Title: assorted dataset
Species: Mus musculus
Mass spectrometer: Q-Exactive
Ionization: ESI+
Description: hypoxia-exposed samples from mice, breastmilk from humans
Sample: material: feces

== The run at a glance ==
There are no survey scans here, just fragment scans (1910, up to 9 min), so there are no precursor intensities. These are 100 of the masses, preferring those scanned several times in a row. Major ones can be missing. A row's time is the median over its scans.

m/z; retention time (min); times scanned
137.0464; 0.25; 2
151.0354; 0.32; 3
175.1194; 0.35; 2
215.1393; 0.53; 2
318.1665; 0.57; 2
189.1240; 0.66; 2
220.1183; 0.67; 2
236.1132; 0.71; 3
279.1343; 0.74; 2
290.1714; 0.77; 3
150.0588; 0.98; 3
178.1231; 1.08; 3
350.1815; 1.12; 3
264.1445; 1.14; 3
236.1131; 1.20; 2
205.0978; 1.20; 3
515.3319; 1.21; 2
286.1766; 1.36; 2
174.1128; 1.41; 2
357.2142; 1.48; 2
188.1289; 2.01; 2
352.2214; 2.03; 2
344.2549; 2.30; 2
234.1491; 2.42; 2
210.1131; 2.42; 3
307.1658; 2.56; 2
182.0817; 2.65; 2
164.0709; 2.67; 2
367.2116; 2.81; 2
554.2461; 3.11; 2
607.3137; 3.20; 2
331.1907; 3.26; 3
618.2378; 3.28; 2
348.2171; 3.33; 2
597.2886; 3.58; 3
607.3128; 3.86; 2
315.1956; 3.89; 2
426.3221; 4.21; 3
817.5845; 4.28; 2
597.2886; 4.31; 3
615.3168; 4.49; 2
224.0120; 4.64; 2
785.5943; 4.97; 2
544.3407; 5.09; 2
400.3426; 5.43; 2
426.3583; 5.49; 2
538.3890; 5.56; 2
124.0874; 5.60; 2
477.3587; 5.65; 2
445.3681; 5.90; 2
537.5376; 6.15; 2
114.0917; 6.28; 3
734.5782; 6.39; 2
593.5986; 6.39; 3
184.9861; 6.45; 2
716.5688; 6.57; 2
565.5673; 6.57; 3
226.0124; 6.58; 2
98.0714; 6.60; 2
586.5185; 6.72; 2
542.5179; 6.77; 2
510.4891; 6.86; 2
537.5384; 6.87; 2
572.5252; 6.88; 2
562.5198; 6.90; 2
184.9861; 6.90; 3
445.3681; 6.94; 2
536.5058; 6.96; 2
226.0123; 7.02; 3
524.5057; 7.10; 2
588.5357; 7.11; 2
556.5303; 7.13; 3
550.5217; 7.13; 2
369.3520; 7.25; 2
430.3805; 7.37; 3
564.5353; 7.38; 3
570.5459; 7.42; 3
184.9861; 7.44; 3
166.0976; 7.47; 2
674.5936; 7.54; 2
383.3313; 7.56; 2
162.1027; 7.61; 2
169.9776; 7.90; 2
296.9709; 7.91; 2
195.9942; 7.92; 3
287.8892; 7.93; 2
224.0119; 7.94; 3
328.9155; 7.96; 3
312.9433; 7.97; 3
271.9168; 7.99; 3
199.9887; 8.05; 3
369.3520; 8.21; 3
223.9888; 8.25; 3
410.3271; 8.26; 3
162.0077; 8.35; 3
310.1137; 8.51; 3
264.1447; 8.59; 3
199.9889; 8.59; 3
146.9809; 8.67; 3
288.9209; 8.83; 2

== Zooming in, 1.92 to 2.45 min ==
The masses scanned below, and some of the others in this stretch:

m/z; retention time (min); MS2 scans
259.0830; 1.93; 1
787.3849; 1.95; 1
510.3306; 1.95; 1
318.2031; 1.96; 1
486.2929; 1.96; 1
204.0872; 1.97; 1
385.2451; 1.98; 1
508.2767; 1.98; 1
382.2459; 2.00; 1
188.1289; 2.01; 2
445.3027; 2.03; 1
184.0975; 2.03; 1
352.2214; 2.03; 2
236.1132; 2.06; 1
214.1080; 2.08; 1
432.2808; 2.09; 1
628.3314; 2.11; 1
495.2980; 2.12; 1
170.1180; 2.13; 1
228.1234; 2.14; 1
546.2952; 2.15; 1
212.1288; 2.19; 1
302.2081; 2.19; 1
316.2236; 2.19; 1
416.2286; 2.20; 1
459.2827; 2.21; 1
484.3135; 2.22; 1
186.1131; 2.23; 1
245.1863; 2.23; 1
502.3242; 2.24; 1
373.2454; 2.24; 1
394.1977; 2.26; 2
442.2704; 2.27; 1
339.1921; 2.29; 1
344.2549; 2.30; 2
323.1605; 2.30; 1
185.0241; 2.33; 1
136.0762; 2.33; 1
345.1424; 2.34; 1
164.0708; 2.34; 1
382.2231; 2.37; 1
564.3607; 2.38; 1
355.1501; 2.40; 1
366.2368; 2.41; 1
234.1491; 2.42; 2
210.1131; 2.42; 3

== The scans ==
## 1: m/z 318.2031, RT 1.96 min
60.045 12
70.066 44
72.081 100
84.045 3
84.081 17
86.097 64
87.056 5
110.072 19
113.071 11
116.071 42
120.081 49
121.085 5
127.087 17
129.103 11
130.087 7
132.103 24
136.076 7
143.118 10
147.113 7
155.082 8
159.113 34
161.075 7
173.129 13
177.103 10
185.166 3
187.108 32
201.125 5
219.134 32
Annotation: C14H28N3O5+; most likely C14H27N3O5 as [M+H]+. No structure assigned. Estimated probability 0.99. Likely class: Polypeptides.
Peak assignments:
  219.134: C9H19N2O4+
  201.125: C9H17N2O3+
  187.108: C8H15N2O3+
  173.129: C8H17N2O2+
  159.113: C7H15N2O2+
  155.082: C7H11N2O2+
  147.113: C6H15N2O2+
  143.118: C7H15N2O+
  136.076: C8H10NO+
  132.103: C6H14NO2+
  130.087: C6H12NO2+
  129.103: C6H13N2O+
  127.087: C6H11N2O+
  120.081: C8H10N+
  116.071: C5H10NO2+
  113.071: C5H9N2O+
  110.072: C5H8N3+
  87.056: C3H7N2O+
  86.097: C5H12N+
  84.081: C5H10N+
  72.081: C4H10N+
  70.066: C4H8N+
  60.045: C2H6NO+
Possible structures for C14H27N3O5 [M+H]+ (probability):
  Val-Ser-Ile, CCC(C)C(NC(=O)C(CO)NC(=O)C(N)C(C)C)C(=O)O (20%)
  Val-Ser-Leu, CC(C)CC(NC(=O)C(CO)NC(=O)C(N)C(C)C)C(=O)O (4%)
  other (76%)

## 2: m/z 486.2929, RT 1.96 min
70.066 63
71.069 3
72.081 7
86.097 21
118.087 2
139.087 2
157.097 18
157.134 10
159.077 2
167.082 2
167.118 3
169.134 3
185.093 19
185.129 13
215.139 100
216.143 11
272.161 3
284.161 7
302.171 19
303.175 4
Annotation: C22H40N5O7+; most likely C22H39N5O7 as [M+H]+. No structure assigned. Estimated probability 1.00. Likely class: Polypeptides.
Peak assignments:
  302.171: C13H24N3O5+
  284.161: C13H22N3O4+
  215.139: C10H19N2O3+
  185.129: C9H17N2O2+
  185.093: C8H13N2O3+
  157.134: C8H17N2O+
  157.097: C7H13N2O2+
  86.097: C5H12N+
  72.081: C4H10N+
  70.066: C4H8N+
Possible structures for C22H39N5O7 [M+H]+ (probability):
  CC(C)CC(NC(=O)C(C)N)C(=O)NC(CO)C(=O)N1CCCC1C(=O)NC(C(=O)O)C(C)C (in silico) (6%)
  CC(C)CC(N)C(=O)NC(C)C(=O)NC(CO)C(=O)N1CCCC1C(=O)NC(C(=O)O)C(C)C (in silico) (6%)
  other (88%)

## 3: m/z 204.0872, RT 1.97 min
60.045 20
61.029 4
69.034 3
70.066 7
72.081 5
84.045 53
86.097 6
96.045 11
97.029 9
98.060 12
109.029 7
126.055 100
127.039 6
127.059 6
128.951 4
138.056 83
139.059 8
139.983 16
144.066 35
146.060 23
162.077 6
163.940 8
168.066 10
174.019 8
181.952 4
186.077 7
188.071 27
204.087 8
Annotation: Ion formula C8H14NO5+; adduct and structure open. Estimated probability 1.00. Likely class: Organooxygen compounds.
Peak assignments:
  204.087: C8H14NO5+ precursor
  186.077: C8H12NO4+
  168.066: C8H10NO3+
  162.077: C6H12NO4+
  144.066: C6H10NO3+
  138.056: C7H8NO2+
  127.039: C6H7O3+
  126.055: C6H8NO2+
  109.029: C6H5O2+
  98.060: C5H8NO+
  97.029: C5H5O2+
  96.045: C5H6NO+
  86.097: C5H12N+
  84.045: C4H6NO+
  72.081: C4H10N+
  70.066: C4H8N+
  61.029: C2H5O2+
  60.045: C2H6NO+

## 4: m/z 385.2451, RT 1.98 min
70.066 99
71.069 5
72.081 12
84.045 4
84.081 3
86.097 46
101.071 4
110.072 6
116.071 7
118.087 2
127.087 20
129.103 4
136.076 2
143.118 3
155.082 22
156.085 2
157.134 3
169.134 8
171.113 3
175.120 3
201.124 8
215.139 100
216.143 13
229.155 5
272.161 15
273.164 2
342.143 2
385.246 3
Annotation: C18H33N4O5+; most likely C18H32N4O5 as [M+H]+. No structure assigned. Estimated probability 0.97. Likely class: Polypeptides.
Peak assignments:
  385.246: C18H33N4O5+ precursor
  272.161: C12H22N3O4+
  229.155: C11H21N2O3+
  215.139: C10H19N2O3+
  201.124: C9H17N2O3+
  169.134: C9H17N2O+
  155.082: C7H11N2O2+
  127.087: C6H11N2O+
  116.071: C5H10NO2+
  110.072: C5H8N3+
  86.097: C5H12N+
  72.081: C4H10N+
  70.066: C4H8N+
Possible structures for C18H32N4O5 [M+H]+ (probability):
  CC(C)CC(N)C(=O)NCC(=O)N1CCCC1C(=O)NC(C(=O)O)C(C)C (in silico) (11%)
  CCC(C)C(N)C(=O)NCC(=O)N1CCCC1C(=O)NC(C(=O)O)C(C)C (in silico) (9%)
  other (80%)

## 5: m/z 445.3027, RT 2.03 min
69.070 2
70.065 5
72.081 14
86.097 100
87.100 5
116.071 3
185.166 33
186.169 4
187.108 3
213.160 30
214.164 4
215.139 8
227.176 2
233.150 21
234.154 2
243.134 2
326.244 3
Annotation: C21H41N4O6+; most likely C21H40N4O6 as [M+H]+. No structure assigned. Estimated probability 0.99.
Peak assignments:
  233.150: C10H21N2O4+
  215.139: C10H19N2O3+
  213.160: C11H21N2O2+
  185.166: C10H21N2O+
  86.097: C5H12N+
  72.081: C4H10N+
  70.065: C4H8N+

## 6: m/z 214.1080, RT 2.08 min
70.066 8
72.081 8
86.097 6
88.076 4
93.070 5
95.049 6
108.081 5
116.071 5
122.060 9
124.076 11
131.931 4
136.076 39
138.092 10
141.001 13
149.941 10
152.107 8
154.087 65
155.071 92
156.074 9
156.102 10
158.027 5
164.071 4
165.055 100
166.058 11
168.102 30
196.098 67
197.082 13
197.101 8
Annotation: Ion formula C10H16NO4+; adduct and structure open. Estimated probability 0.98.
Peak assignments:
  197.082: C10H13O4+
  196.098: C10H14NO3+
  168.102: C9H14NO2+
  165.055: C9H9O3+
  156.102: C8H14NO2+
  155.071: C8H11O3+
  154.087: C8H12NO2+
  152.107: C9H14NO+
  138.092: C8H12NO+
  136.076: C8H10NO+
  124.076: C7H10NO+
  122.060: C7H8NO+
  116.071: C5H10NO2+
  108.081: C7H10N+
  95.049: C6H7O+
  93.070: C7H9+
  86.097: C5H12N+
  72.081: C4H10N+
  70.066: C4H8N+

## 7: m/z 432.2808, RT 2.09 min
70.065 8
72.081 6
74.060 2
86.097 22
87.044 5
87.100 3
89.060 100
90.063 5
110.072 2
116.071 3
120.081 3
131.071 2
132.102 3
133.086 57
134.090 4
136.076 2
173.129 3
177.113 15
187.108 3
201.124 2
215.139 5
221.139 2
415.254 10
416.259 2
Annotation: Ion formula C18H42NO10+; adduct and structure open. Estimated probability 1.00. Likely class: Organooxygen compounds.
Peak assignments:
  415.254: C18H39O10+
  177.113: C8H17O4+
  133.086: C6H13O3+
  89.060: C4H9O2+
  87.044: C4H7O2+

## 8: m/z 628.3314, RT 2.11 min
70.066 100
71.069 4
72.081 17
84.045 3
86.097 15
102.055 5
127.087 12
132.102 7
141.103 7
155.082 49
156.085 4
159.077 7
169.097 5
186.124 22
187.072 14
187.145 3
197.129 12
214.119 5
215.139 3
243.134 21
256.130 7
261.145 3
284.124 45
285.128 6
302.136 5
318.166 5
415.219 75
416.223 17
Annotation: C27H46N7O10+; most likely C27H45N7O10 as [M+H]+. No structure assigned. Estimated probability 0.93. Likely class: Carboxylic acids and derivatives.
Peak assignments:
  415.219: C18H31N4O7+
  284.124: C12H18N3O5+
  256.130: C11H18N3O4+
  243.134: C11H19N2O4+
  214.119: C9H16N3O3+
  197.129: C10H17N2O2+
  187.072: C7H11N2O4+
  186.124: C8H16N3O2+
  169.097: C8H13N2O2+
  159.077: C6H11N2O3+
  155.082: C7H11N2O2+
  141.103: C7H13N2O+
  132.102: C6H14NO2+
  127.087: C6H11N2O+
  102.055: C4H8NO2+
  86.097: C5H12N+
  72.081: C4H10N+
  70.066: C4H8N+

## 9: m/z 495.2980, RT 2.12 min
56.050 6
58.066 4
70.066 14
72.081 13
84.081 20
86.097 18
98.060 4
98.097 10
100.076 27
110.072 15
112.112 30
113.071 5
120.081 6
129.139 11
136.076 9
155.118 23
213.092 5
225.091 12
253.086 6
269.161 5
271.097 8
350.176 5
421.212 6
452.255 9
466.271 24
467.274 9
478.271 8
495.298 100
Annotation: C28H39N4O4+; most likely C28H38N4O4 as [M+H]+. No structure assigned. Estimated probability 0.93. Likely class: Macrolactams.
Peak assignments:
  495.298: C28H39N4O4+ precursor
  478.271: C28H36N3O4+
  466.271: C27H36N3O4+
  452.255: C26H34N3O4+
  421.212: C25H29N2O4+
  350.176: C22H24NO3+
  271.097: C16H15O4+
  269.161: C12H21N4O3+
  253.086: C16H13O3+
  225.091: C15H13O2+
  213.092: C14H13O2+
  155.118: C8H15N2O+
  136.076: C8H10NO+
  129.139: C7H17N2+
  120.081: C8H10N+
  113.071: C5H9N2O+
  112.112: C7H14N+
  110.072: C5H8N3+
  100.076: C5H10NO+
  98.097: C6H12N+
  98.060: C5H8NO+
  86.097: C5H12N+
  84.081: C5H10N+
  72.081: C4H10N+
  70.066: C4H8N+
  58.066: C3H8N+
  56.050: C3H6N+
Possible structures for C28H38N4O4 [M+H]+ (probability):
  O=C1CC2NCCCNCCCCN(CCCN1)C(=O)CCc1ccc(O)c(c1)Oc1ccc2cc1 (in silico) (17%)
  O=C1CC2NCCCNCCCCN(CCCN1)C(=O)C(Cc1ccc(O)cc1)c1cc2ccc1O (in silico) (3%)
  other (80%)

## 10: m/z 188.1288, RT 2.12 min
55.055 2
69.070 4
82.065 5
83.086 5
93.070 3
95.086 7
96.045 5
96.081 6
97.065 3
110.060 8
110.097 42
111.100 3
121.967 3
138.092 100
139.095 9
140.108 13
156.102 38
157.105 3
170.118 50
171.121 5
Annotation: C9H18NO3+; most likely C9H17NO3 as [M+H]+. No structure assigned. Estimated probability 0.99.
Peak assignments:
  170.118: C9H16NO2+
  156.102: C8H14NO2+
  140.108: C8H14NO+
  138.092: C8H12NO+
  110.097: C7H12N+
  110.060: C6H8NO+
  96.081: C6H10N+
  96.045: C5H6NO+
  95.086: C7H11+
  83.086: C6H11+
  82.065: C5H8N+

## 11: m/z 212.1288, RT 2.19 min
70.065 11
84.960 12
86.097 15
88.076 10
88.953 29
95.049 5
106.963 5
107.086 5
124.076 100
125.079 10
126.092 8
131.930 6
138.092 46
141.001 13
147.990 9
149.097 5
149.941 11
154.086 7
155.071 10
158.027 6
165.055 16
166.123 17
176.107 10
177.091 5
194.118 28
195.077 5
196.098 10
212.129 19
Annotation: Ion formula C11H18NO3+; adduct and structure open. Estimated probability 0.99.
Peak assignments:
  212.129: C11H18NO3+ precursor
  196.098: C10H14NO3+
  194.118: C11H16NO2+
  177.091: C11H13O2+
  176.107: C11H14NO+
  166.123: C10H16NO+
  155.071: C8H11O3+
  154.086: C8H12NO2+
  149.097: C10H13O+
  138.092: C8H12NO+
  126.092: C7H12NO+
  124.076: C7H10NO+
  107.086: C8H11+
  95.049: C6H7O+
  88.076: C4H10NO+
  86.097: C5H12N+
  70.065: C4H8N+

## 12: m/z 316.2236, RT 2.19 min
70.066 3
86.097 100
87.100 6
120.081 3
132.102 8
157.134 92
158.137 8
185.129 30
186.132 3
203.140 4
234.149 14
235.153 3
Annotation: C15H30N3O4+; most likely C15H29N3O4 as [M+H]+. No structure assigned. Estimated probability 0.99.
Peak assignments:
  234.149: C14H20NO2+
  185.129: C9H17N2O2+
  157.134: C8H17N2O+
  132.102: C6H14NO2+
  86.097: C5H12N+
Possible structures for C15H29N3O4 [M+H]+ (probability):
  Ala-Ile-Ile, CCC(C)C(NC(=O)C(NC(=O)C(C)N)C(C)CC)C(=O)O (8%)
  Ala-Ile-Leu, CCC(C)C(NC(=O)C(C)N)C(=O)NC(CC(C)C)C(=O)O (6%)
  Ala-Leu-Ile, CCC(C)C(NC(=O)C(CC(C)C)NC(=O)C(C)N)C(=O)O (5%)
  Ala-Leu-Leu, CC(C)CC(NC(=O)C(CC(C)C)NC(=O)C(C)N)C(=O)O (3%)
  other (78%)

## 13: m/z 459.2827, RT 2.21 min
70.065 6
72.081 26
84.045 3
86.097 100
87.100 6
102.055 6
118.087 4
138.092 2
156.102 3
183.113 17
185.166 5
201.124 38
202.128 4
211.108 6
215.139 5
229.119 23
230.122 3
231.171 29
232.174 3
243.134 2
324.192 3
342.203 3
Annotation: C21H39N4O7+; most likely C21H38N4O7 as [M+H]+. No structure assigned. Estimated probability 1.00. Likely class: Polypeptides.
Peak assignments:
  231.171: C11H23N2O3+
  229.119: C10H17N2O4+
  215.139: C10H19N2O3+
  211.108: C10H15N2O3+
  201.124: C9H17N2O3+
  185.166: C10H21N2O+
  183.113: C9H15N2O2+
  118.087: C5H12NO2+
  102.055: C4H8NO2+
  86.097: C5H12N+
  72.081: C4H10N+
  70.065: C4H8N+
Possible structures for C21H38N4O7 [M+H]+ (probability):
  CC(C)CC(NC(=O)C(NC(=O)C(N)CCC(=O)O)C(C)C)C(=O)NC(C(=O)O)C(C)C (in silico) (16%)
  other (84%)

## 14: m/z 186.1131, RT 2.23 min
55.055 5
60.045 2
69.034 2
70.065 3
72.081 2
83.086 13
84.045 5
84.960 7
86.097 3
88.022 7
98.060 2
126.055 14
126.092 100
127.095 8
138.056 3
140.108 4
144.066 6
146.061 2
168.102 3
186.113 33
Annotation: Ion formula C9H16NO3+; adduct and structure open. Estimated probability 0.99.
Peak assignments:
  186.113: C9H16NO3+ precursor
  144.066: C6H10NO3+
  126.092: C7H12NO+
  126.055: C6H8NO2+
  84.045: C4H6NO+
  83.086: C6H11+
  55.055: C4H7+

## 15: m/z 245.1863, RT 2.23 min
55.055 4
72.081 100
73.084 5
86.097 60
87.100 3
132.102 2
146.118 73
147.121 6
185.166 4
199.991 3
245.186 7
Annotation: C12H25N2O3+; most likely C12H24N2O3 as [M+H]+. No structure assigned. Estimated probability 1.00. Likely class: Carboxylic acids and derivatives.
Peak assignments:
  245.186: C12H25N2O3+ precursor
  185.166: C10H21N2O+
  146.118: C7H16NO2+
  86.097: C5H12N+
  72.081: C4H10N+
  55.055: C4H7+

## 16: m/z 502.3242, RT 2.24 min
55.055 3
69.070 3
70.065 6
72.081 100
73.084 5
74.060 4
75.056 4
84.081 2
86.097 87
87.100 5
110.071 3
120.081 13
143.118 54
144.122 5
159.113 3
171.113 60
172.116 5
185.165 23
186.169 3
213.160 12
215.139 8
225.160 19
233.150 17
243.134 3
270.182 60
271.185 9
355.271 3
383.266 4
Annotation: C23H44N5O7+; most likely C23H43N5O7 as [M+H]+. No structure assigned. Estimated probability 0.99. Likely class: Carboxylic acids and derivatives.
Peak assignments:
  383.266: C19H35N4O4+
  270.182: C13H24N3O3+
  233.150: C10H21N2O4+
  225.160: C12H21N2O2+
  215.139: C10H19N2O3+
  213.160: C11H21N2O2+
  185.165: C10H21N2O+
  171.113: C8H15N2O2+
  143.118: C7H15N2O+
  120.081: C8H10N+
  86.097: C5H12N+
  72.081: C4H10N+
  70.065: C4H8N+

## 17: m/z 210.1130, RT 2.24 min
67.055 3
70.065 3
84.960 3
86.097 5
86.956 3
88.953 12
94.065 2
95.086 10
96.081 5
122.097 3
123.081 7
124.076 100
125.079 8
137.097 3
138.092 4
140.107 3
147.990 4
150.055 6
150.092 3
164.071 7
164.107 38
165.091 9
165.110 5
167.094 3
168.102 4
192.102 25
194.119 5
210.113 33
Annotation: C11H16NO3+; most likely C11H15NO3 as [M+H]+. No structure assigned. Estimated probability 0.76.
Peak assignments:
  210.113: C11H16NO3+ precursor
  192.102: C11H14NO2+
  168.102: C9H14NO2+
  165.091: C10H13O2+
  164.107: C10H14NO+
  164.071: C9H10NO2+
  150.055: C8H8NO2+
  124.076: C7H10NO+
  123.081: C8H11O+
  96.081: C6H10N+
  95.086: C7H11+
  86.097: C5H12N+

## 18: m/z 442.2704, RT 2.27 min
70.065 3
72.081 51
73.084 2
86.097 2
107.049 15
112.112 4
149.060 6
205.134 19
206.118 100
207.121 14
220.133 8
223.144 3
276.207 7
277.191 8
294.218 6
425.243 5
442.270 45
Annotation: C25H36N3O4+; most likely C25H35N3O4 as [M+H]+. No structure assigned. Estimated probability 0.96. Likely class: Phenols.
Peak assignments:
  442.270: C25H36N3O4+ precursor
  425.243: C25H33N2O4+
  294.218: C16H28N3O2+
  277.191: C16H25N2O2+
  276.207: C16H26N3O+
  220.133: C13H18NO2+
  206.118: C12H16NO2+
  205.134: C12H17N2O+
  149.060: C9H9O2+
  112.112: C7H14N+
  107.049: C7H7O+
  72.081: C4H10N+
Possible structures for C25H35N3O4 [M+H]+ (probability):
  NCCCCN(CCCNC(=O)CCc1ccc(O)cc1)C(=O)CCc1ccc(O)cc1 (in silico) (17%)
  O=C(CCc1ccc(O)cc1)NCCCCNCCCNC(=O)CCc1ccc(O)cc1 (in silico) (3%)
  other (80%)

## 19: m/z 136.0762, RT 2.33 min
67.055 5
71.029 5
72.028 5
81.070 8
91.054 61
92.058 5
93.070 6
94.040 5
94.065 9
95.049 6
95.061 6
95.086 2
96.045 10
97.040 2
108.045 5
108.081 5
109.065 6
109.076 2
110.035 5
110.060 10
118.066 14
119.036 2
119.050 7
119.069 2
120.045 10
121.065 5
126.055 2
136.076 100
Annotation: Ion formula C8H10NO+; adduct and structure open. Estimated probability 1.00.
Peak assignments:
  136.076: C8H10NO+ precursor
  120.045: C7H6NO+
  119.050: C8H7O+
  118.066: C8H8N+
  110.060: C6H8NO+
  109.065: C7H9O+
  108.081: C7H10N+
  108.045: C6H6NO+
  96.045: C5H6NO+
  95.049: C6H7O+
  94.065: C6H8N+
  93.070: C7H9+
  91.054: C7H7+
  81.070: C6H9+
  67.055: C5H7+

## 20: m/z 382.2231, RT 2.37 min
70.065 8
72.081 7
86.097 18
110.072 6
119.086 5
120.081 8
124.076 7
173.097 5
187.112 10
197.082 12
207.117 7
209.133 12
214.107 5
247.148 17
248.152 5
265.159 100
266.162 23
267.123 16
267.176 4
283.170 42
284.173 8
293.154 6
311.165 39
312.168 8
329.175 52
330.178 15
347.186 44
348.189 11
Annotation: C20H32NO6+; most likely C20H28O6 as [M+NH4]+. No structure assigned. Estimated probability 0.91.
Peak assignments:
  347.186: C20H27O5+
  329.175: C20H25O4+
  311.165: C20H23O3+
  293.154: C20H21O2+
  283.170: C19H23O2+
  267.123: C14H19O5+
  265.159: C19H21O+
  247.148: C19H19+
  214.107: C10H16NO4+
  209.133: C16H17+
  207.117: C16H15+
  197.082: C10H13O4+
  187.112: C13H15O+
  173.097: C12H13O+
  119.086: C9H11+

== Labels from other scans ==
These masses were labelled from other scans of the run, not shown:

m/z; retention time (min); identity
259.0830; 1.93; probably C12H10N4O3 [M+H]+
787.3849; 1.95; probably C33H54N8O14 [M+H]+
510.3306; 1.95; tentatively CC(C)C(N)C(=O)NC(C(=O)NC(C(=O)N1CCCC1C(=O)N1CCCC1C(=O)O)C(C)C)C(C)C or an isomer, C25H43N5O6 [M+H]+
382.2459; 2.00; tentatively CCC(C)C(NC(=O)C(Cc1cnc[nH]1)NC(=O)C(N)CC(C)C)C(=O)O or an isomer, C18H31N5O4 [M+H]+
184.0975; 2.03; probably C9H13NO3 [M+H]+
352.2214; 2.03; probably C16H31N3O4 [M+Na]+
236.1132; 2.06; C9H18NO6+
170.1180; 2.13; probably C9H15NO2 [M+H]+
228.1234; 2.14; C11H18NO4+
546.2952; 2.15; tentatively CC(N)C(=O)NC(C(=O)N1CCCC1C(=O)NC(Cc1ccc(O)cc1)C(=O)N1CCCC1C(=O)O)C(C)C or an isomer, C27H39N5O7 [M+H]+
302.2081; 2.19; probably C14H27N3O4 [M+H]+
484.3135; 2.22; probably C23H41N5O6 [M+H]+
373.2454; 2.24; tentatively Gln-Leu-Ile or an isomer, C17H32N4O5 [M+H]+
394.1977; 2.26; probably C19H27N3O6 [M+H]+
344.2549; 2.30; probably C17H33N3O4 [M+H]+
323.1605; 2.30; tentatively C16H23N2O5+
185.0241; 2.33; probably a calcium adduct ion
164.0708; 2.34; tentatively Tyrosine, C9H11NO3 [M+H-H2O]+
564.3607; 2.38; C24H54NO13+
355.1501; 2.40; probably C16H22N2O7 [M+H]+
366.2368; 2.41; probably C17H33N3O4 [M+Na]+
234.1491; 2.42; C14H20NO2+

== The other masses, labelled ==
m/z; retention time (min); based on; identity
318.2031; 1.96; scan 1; probably C14H27N3O5 [M+H]+
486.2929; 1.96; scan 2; probably C22H39N5O7 [M+H]+
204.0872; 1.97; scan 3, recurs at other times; C8H14NO5+ (perhaps background, or a peak's tail)
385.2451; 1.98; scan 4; probably C18H32N4O5 [M+H]+
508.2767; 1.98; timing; probably [M+Na]+ of the molecule that gives 486.2929 (C22H39N5O7)
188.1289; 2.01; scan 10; probably C9H17NO3 [M+H]+
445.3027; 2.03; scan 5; probably C21H40N4O6 [M+H]+
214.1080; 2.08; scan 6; C10H16NO4+
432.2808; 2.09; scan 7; C18H42NO10+
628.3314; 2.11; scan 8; probably C27H45N7O10 [M+H]+
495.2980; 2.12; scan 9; probably C28H38N4O4 [M+H]+
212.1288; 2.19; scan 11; C11H18NO3+
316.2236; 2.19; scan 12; probably C15H29N3O4 [M+H]+
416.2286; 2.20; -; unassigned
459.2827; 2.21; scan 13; probably C21H38N4O7 [M+H]+
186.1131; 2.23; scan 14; C9H16NO3+
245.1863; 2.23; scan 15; probably C12H24N2O3 [M+H]+
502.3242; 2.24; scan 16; probably C23H43N5O7 [M+H]+
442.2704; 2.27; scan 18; probably C25H35N3O4 [M+H]+
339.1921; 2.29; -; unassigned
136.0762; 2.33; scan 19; C8H10NO+
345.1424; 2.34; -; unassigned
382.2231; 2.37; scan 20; probably C20H28O6 [M+NH4]+
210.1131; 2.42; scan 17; probably C11H15NO3 [M+H]+

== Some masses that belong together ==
- At 1.96 min, 2 masses probably come from one molecule, C22H39N5O7: 486.2929 [M+H]+ and 508.2767 [M+Na]+.